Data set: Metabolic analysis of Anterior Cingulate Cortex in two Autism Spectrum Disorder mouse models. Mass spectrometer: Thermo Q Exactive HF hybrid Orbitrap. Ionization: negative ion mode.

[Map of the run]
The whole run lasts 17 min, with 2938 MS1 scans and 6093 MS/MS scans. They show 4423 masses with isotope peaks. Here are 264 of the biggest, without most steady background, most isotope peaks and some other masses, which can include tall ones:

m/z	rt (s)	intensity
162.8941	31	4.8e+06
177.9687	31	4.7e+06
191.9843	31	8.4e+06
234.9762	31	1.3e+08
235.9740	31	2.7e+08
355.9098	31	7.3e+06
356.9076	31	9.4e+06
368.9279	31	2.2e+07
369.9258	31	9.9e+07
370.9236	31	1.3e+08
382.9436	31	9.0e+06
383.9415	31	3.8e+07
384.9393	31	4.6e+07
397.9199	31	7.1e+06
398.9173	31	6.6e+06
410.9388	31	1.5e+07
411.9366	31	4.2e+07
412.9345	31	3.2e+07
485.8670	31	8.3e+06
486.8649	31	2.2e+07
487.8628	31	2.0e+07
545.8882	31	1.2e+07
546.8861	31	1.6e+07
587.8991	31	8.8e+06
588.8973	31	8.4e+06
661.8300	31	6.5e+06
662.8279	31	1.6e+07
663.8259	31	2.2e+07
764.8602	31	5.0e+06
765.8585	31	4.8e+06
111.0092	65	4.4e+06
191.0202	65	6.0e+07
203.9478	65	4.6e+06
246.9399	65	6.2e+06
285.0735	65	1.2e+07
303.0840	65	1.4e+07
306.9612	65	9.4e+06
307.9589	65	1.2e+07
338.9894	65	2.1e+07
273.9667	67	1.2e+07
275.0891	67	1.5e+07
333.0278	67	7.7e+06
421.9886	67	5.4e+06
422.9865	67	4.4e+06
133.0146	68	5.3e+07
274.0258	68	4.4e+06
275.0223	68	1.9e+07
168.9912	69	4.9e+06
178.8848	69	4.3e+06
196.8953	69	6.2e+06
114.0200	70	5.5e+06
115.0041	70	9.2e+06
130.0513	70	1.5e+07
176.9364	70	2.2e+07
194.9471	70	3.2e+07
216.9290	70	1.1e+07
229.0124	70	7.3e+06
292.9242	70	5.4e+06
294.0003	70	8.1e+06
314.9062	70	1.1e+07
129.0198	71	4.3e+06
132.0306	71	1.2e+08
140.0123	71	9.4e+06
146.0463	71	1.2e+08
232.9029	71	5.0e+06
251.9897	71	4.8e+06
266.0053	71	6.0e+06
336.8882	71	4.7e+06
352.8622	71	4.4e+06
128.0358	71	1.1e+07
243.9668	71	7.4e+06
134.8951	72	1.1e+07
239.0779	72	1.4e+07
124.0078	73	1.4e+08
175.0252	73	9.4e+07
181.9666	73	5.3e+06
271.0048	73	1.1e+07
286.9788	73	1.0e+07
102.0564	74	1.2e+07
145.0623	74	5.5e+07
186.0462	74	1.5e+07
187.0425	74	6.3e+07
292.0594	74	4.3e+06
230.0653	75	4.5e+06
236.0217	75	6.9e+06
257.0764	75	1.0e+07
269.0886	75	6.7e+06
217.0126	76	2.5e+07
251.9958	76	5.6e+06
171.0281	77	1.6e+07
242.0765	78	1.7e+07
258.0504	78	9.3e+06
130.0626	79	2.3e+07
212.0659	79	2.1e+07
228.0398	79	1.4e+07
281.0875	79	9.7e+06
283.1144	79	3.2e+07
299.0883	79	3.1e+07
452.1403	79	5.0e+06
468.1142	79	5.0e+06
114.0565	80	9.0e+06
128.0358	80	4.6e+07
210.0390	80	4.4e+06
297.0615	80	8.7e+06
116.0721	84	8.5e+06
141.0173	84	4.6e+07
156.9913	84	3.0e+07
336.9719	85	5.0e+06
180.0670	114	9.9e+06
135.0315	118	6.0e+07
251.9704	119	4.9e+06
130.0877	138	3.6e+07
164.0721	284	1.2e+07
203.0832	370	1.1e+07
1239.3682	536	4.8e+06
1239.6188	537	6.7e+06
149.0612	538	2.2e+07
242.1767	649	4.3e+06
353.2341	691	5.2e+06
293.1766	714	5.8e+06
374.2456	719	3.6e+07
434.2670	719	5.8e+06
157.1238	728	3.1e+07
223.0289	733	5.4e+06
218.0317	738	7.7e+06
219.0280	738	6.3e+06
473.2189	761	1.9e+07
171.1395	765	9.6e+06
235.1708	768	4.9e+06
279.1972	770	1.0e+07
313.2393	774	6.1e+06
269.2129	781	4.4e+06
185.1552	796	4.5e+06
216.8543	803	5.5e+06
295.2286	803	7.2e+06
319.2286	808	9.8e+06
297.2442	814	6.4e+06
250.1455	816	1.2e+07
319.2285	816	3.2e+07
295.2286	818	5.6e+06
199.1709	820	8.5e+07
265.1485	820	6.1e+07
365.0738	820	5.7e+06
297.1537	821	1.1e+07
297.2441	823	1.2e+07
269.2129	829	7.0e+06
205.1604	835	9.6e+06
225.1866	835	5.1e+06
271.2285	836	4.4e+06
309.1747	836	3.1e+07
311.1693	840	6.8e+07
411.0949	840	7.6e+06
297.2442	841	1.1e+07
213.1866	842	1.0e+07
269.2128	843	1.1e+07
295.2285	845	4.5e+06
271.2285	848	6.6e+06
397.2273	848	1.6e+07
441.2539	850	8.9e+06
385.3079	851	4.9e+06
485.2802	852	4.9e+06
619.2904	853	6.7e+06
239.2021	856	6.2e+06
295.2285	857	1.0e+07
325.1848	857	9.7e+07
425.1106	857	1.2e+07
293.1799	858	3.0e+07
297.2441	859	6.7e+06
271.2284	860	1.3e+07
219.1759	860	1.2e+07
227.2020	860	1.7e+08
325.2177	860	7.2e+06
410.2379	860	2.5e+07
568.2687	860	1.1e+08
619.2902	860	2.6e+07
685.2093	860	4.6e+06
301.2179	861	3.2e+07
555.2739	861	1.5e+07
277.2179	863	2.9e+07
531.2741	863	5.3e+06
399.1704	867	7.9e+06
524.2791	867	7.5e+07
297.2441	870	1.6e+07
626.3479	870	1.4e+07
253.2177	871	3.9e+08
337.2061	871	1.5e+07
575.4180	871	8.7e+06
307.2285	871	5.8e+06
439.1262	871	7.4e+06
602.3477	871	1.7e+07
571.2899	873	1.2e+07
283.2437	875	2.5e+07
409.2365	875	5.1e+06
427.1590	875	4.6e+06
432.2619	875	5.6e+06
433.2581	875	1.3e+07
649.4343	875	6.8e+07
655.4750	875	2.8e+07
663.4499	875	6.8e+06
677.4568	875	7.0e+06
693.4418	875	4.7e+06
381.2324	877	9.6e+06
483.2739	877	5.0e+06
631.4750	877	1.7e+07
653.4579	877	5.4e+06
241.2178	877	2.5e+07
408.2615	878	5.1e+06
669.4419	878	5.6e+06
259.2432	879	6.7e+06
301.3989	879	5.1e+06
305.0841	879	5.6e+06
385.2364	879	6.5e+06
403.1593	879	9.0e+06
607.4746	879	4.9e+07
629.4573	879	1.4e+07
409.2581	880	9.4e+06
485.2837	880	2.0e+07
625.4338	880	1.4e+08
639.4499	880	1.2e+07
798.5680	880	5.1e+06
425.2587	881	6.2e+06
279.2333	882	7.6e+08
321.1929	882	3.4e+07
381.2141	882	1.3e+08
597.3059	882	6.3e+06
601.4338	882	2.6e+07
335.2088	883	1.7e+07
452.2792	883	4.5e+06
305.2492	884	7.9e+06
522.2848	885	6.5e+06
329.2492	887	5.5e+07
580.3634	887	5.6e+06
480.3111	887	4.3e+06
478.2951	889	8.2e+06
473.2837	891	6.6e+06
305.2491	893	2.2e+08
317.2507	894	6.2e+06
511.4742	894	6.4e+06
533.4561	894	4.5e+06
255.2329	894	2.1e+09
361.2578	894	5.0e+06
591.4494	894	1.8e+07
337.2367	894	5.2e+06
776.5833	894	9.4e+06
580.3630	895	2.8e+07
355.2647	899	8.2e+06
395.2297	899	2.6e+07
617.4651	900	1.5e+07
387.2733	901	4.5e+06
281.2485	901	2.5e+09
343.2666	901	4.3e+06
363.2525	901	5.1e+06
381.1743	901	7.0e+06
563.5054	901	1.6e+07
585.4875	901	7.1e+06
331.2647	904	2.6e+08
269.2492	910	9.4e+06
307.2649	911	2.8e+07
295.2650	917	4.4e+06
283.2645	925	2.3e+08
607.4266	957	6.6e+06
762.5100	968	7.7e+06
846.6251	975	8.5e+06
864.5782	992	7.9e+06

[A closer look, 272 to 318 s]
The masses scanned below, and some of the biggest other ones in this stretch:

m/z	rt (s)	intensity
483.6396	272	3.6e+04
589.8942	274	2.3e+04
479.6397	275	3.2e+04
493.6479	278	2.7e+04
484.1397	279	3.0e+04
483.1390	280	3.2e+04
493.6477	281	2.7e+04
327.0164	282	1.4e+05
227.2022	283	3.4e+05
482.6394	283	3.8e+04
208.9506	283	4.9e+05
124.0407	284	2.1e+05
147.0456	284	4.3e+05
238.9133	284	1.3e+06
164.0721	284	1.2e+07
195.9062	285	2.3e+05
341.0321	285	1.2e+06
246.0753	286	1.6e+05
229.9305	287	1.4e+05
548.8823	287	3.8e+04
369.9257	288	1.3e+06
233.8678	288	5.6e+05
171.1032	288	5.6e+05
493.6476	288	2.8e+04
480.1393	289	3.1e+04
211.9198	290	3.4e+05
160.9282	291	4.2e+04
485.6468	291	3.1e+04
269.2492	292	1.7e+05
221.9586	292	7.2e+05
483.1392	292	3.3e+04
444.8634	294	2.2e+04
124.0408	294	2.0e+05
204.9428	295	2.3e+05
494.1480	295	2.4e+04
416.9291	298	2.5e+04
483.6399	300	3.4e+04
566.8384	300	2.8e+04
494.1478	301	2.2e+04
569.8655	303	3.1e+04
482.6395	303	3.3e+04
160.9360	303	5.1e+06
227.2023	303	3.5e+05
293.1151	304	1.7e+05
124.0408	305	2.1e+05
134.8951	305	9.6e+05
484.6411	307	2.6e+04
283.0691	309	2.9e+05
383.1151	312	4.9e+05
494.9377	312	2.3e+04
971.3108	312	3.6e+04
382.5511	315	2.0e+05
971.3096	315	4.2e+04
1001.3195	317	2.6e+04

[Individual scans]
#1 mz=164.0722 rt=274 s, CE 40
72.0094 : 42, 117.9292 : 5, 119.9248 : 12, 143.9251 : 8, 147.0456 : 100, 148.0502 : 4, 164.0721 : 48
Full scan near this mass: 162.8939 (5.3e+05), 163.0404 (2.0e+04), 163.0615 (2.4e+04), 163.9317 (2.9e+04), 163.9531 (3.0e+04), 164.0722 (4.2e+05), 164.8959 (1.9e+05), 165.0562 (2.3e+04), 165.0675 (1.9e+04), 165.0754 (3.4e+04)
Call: Best structure, with high confidence: Phenylalanine, NC(Cc1ccccc1)C(=O)O (C9H11NO2, [M-H]-). Class: Carboxylic acids and derivatives.
Peaks:
72.0094 C2H2NO2- (loss of C7H8)
147.0456 C9H7O2- (loss of NH3)
164.0721 C9H10NO2- (precursor)
Structure candidates for C9H11NO2 [M-H]-, most likely first:
Phenylalanine, NC(Cc1ccccc1)C(=O)O 0.95
none of these 0.05

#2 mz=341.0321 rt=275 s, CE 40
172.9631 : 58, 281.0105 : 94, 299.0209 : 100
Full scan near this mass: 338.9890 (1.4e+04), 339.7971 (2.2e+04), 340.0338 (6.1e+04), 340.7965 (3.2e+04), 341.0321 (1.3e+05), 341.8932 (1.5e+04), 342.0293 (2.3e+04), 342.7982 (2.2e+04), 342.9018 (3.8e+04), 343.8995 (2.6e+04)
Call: Tentative composition C15H9ClF3N2O2-.
Peaks:
172.9631 C4HClF3O2-
281.0105 C13H5ClF3N2- (loss of C2H4O2)
299.0209 C13H7ClF3N2O- (loss of C2H2O)

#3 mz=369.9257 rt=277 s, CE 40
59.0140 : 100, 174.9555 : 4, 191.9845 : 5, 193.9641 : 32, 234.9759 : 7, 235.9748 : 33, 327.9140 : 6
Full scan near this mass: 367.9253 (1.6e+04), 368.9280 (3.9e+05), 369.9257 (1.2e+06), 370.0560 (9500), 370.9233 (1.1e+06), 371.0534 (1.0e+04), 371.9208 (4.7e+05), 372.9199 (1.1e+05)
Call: Reads as inorganic or metal-containing ion.

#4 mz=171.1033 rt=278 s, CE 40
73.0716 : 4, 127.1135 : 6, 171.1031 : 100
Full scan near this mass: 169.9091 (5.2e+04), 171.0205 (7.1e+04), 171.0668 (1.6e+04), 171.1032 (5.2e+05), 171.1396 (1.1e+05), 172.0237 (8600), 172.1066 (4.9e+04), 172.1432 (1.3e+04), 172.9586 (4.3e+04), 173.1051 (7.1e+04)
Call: Ion formula C9H15O3-; adduct and structure open. This scan alone may not settle the call.
Peaks:
127.1135 C8H15O- (loss of CO2)
171.1031 C9H15O3- (precursor)

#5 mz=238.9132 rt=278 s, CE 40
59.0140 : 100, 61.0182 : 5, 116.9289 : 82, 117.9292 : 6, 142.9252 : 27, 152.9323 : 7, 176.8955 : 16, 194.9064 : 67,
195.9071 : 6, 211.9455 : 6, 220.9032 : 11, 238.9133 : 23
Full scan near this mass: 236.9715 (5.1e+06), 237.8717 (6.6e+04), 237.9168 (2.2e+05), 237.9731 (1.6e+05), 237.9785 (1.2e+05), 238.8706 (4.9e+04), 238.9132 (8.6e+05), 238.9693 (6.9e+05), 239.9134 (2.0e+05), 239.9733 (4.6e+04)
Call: Reads as inorganic or metal-containing ion.

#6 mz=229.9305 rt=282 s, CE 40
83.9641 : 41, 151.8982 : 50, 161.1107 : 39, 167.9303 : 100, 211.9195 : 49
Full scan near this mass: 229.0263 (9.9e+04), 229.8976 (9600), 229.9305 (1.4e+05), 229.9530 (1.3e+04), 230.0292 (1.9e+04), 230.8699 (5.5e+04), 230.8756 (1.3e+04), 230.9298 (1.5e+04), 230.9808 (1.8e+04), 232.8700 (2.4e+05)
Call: Reads as inorganic or metal-containing ion.

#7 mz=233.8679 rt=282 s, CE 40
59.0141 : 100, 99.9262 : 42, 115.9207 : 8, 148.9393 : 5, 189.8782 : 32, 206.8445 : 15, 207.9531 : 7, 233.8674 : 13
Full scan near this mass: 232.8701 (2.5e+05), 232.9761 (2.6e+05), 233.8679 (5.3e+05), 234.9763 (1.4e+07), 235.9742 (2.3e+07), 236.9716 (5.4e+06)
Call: Reads as inorganic or metal-containing ion.

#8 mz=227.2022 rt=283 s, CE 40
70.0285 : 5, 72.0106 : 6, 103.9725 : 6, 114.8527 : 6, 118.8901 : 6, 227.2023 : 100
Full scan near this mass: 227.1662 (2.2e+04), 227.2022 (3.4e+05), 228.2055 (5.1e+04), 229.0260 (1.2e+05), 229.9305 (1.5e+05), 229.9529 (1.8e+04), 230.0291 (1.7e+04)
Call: Ion formula C14H27O2-; adduct and structure open.

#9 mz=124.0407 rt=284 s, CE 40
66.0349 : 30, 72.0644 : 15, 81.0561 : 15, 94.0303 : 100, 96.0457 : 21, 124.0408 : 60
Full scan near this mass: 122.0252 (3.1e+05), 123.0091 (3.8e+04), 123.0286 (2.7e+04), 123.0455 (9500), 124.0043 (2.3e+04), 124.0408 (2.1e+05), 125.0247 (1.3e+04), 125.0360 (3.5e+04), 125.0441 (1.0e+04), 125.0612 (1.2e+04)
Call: Ion C6H6NO2-, likely [M-H]- of C6H7NO2; structure open.
Peaks:
66.0349 C4H4N- (loss of C2H2O2)
94.0303 C5H4NO- (loss of CH2O)
96.0457 C5H6NO- (loss of CO)
124.0408 C6H6NO2- (precursor)
Structure candidates for C6H7NO2 [M-H]-, most likely first:
4-(hydroxymethyl)-1H-pyrrole-2-carbaldehyde, O=Cc1cc(CO)c[nH]1 0.05
3-Hydroxypyridine-2-methanol, OCc1ncccc1O 0.04
6-(hydroxymethyl)pyridin-3-ol, OCc1ccc(O)cn1 0.03
2-hydroxy-1-(1H-pyrrol-2-yl)ethanone, O=C(CO)c1ccc[nH]1 (in silico) 0.03
none of these 0.85

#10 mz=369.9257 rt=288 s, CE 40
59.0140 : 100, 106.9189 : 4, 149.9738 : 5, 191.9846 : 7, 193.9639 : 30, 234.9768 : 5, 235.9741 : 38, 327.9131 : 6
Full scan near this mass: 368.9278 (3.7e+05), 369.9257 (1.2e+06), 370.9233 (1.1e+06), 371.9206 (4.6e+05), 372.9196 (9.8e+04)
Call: Reads as inorganic or metal-containing ion.

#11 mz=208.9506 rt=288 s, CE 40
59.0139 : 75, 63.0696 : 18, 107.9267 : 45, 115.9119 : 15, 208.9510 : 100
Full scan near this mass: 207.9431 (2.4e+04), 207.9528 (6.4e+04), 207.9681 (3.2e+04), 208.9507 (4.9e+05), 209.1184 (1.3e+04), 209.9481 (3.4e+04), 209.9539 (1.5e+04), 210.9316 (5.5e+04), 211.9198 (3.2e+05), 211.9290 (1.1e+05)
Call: Reads as inorganic or metal-containing ion. This scan alone may not settle the call.

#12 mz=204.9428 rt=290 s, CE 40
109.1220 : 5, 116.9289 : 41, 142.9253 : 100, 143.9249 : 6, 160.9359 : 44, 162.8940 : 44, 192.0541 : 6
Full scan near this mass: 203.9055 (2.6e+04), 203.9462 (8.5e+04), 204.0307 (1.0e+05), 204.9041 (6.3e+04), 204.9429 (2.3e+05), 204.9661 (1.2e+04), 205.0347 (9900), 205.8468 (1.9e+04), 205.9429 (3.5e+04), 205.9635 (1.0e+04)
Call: Reads as inorganic or metal-containing ion.

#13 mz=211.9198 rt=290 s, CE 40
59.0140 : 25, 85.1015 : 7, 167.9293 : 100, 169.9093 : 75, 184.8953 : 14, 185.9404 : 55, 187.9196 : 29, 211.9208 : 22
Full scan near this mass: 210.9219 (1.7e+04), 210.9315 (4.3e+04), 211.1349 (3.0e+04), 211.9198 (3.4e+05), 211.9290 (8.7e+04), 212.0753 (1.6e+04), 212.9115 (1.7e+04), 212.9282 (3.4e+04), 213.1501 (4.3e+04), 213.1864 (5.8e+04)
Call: Reads as inorganic or metal-containing ion.

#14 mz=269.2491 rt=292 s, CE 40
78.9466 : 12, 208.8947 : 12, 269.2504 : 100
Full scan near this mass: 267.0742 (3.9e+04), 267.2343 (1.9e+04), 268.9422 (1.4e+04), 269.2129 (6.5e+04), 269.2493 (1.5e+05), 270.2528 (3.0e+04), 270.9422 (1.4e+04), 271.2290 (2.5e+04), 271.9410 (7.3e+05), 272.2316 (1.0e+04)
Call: Tentative composition C17H33O2-. This scan alone may not settle the call.

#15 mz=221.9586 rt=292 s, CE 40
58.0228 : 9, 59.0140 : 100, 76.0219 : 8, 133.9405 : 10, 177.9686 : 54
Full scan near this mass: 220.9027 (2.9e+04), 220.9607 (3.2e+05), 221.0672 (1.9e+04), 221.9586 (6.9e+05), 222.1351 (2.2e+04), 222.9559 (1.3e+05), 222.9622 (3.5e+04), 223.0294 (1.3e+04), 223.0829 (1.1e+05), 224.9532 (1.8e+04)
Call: Neutral losses: CO2 to 177.9686.

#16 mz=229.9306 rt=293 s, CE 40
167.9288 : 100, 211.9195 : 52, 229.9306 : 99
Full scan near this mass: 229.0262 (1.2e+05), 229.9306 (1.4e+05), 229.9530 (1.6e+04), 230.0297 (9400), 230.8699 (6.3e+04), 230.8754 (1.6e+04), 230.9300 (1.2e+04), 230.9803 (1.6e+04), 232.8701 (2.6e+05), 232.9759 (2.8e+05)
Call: Reads as inorganic or metal-containing ion. This scan alone may not settle the call.

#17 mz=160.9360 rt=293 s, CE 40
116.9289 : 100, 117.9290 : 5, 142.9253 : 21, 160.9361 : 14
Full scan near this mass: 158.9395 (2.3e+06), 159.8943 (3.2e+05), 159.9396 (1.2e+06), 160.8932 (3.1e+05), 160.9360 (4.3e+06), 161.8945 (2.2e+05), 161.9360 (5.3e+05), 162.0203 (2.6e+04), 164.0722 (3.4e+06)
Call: Reads as inorganic or metal-containing ion.

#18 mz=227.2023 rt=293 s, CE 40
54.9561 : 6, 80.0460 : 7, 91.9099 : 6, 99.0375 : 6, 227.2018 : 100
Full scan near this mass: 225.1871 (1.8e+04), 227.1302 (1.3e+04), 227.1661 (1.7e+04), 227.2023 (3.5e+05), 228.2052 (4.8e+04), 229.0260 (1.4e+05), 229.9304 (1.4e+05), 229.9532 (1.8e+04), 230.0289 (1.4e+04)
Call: Ion formula C14H27O2-; adduct and structure open.

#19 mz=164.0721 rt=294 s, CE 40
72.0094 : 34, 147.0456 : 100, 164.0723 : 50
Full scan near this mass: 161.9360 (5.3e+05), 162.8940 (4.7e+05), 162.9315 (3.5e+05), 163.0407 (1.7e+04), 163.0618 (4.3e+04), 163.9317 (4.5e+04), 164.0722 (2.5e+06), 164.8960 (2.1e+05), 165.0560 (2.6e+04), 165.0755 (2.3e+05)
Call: Best structure, with high confidence: Phenylalanine, NC(Cc1ccccc1)C(=O)O (C9H11NO2, [M-H]-). Class: Carboxylic acids and derivatives.
Peaks:
72.0094 C2H2NO2- (loss of C7H8)
147.0456 C9H7O2- (loss of NH3)
164.0723 C9H10NO2- (precursor)
Structure candidates for C9H11NO2 [M-H]-, most likely first:
Phenylalanine, NC(Cc1ccccc1)C(=O)O 0.97
none of these 0.03

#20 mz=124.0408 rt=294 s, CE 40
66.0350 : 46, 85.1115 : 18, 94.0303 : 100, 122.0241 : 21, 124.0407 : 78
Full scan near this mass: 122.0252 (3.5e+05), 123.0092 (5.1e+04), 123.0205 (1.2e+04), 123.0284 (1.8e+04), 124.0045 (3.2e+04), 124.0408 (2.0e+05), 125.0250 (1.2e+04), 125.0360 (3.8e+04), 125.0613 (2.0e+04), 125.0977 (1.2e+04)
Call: Ion C6H6NO2-, likely [M-H]- of C6H7NO2; structure open.
Peaks:
66.0350 C4H4N- (loss of C2H2O2)
94.0303 C5H4NO- (loss of CH2O)
124.0407 C6H6NO2- (precursor)

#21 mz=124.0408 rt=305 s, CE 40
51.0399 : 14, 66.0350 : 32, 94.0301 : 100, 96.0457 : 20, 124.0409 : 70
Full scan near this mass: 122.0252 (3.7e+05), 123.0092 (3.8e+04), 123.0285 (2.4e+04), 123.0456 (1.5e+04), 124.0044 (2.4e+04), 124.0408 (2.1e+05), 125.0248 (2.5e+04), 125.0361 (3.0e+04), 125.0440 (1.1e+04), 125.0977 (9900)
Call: Ion C6H6NO2-, likely [M-H]- of C6H7NO2; structure open. Class: Organooxygen compounds.
Peaks:
66.0350 C4H4N- (loss of C2H2O2)
94.0301 C5H4NO- (loss of CH2O)
96.0457 C5H6NO- (loss of CO)
124.0409 C6H6NO2- (precursor)
Structure candidates for C6H7NO2 [M-H]-, most likely first:
5-(hydroxymethyl)-1H-pyrrole-2-carbaldehyde, O=Cc1ccc(CO)[nH]1 0.24
4-(hydroxymethyl)-1H-pyrrole-2-carbaldehyde, O=Cc1cc(CO)c[nH]1 0.13
3-(hydroxymethyl)-1H-pyrrole-2-carbaldehyde, O=Cc1[nH]ccc1CO 0.09
none of these 0.54

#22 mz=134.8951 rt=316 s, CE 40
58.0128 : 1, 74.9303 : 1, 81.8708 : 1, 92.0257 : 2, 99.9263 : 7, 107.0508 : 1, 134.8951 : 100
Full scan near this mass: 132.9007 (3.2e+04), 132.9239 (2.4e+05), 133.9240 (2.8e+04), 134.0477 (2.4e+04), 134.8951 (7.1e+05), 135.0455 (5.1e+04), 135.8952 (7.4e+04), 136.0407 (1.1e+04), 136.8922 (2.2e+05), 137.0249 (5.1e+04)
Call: No confident match or formula.

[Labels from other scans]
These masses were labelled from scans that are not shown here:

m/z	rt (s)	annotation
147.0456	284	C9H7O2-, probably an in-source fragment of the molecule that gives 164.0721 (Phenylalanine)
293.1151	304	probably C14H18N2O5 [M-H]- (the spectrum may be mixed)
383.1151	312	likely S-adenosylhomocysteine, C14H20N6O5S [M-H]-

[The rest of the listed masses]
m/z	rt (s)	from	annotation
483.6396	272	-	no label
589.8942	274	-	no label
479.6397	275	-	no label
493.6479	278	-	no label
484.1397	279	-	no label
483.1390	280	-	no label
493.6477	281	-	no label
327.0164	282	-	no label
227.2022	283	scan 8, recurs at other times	probably C14H27O2- (perhaps background, or a peak's tail)
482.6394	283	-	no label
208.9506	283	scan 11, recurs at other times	probably an inorganic or metal-containing ion (perhaps background, or a peak's tail)
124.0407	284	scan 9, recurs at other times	probably C6H7NO2 [M-H]- (perhaps background, or a peak's tail)
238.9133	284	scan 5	probably an inorganic or metal-containing ion
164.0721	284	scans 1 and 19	Phenylalanine, C9H11NO2 [M-H]-
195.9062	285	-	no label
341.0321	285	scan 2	tentatively C15H9ClF3N2O2-
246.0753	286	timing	probably [M-H+CH3COONa]- of the molecule that gives 164.0721 (Phenylalanine)
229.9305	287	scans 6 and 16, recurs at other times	probably an inorganic or metal-containing ion (perhaps background, or a peak's tail)
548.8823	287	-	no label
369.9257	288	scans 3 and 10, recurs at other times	probably an inorganic or metal-containing ion (perhaps background, or a peak's tail)
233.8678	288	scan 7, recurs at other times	probably an inorganic or metal-containing ion (perhaps background, or a peak's tail)
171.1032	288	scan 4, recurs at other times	probably C9H15O3- (perhaps background, or a peak's tail)
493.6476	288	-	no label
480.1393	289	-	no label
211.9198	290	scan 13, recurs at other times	probably an inorganic or metal-containing ion (perhaps background, or a peak's tail)
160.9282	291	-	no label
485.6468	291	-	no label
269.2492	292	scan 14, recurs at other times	tentatively C17H33O2- (perhaps background, or a peak's tail)
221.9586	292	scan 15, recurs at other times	no label (perhaps background, or a peak's tail)
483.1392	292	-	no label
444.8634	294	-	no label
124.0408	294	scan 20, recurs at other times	probably C6H7NO2 [M-H]- (perhaps background, or a peak's tail)
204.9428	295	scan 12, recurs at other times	probably an inorganic or metal-containing ion (perhaps background, or a peak's tail)
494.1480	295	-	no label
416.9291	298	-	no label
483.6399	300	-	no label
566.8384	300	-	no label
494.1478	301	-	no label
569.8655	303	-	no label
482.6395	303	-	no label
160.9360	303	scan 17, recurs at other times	probably an inorganic or metal-containing ion (perhaps background, or a peak's tail)
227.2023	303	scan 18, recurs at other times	probably C14H27O2- (perhaps background, or a peak's tail)
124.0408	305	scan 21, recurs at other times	probably C6H7NO2 [M-H]- (perhaps background, or a peak's tail)
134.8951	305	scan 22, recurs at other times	no label (perhaps background, or a peak's tail)
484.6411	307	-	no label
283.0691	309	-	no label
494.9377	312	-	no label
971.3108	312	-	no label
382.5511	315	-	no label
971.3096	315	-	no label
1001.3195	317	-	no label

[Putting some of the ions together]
- At 284 s, 3 masses probably come from one molecule, Phenylalanine (C9H11NO2): 164.0721 [M-H]-, 246.0753 [M-H+CH3COONa]- and 147.0456 fragment.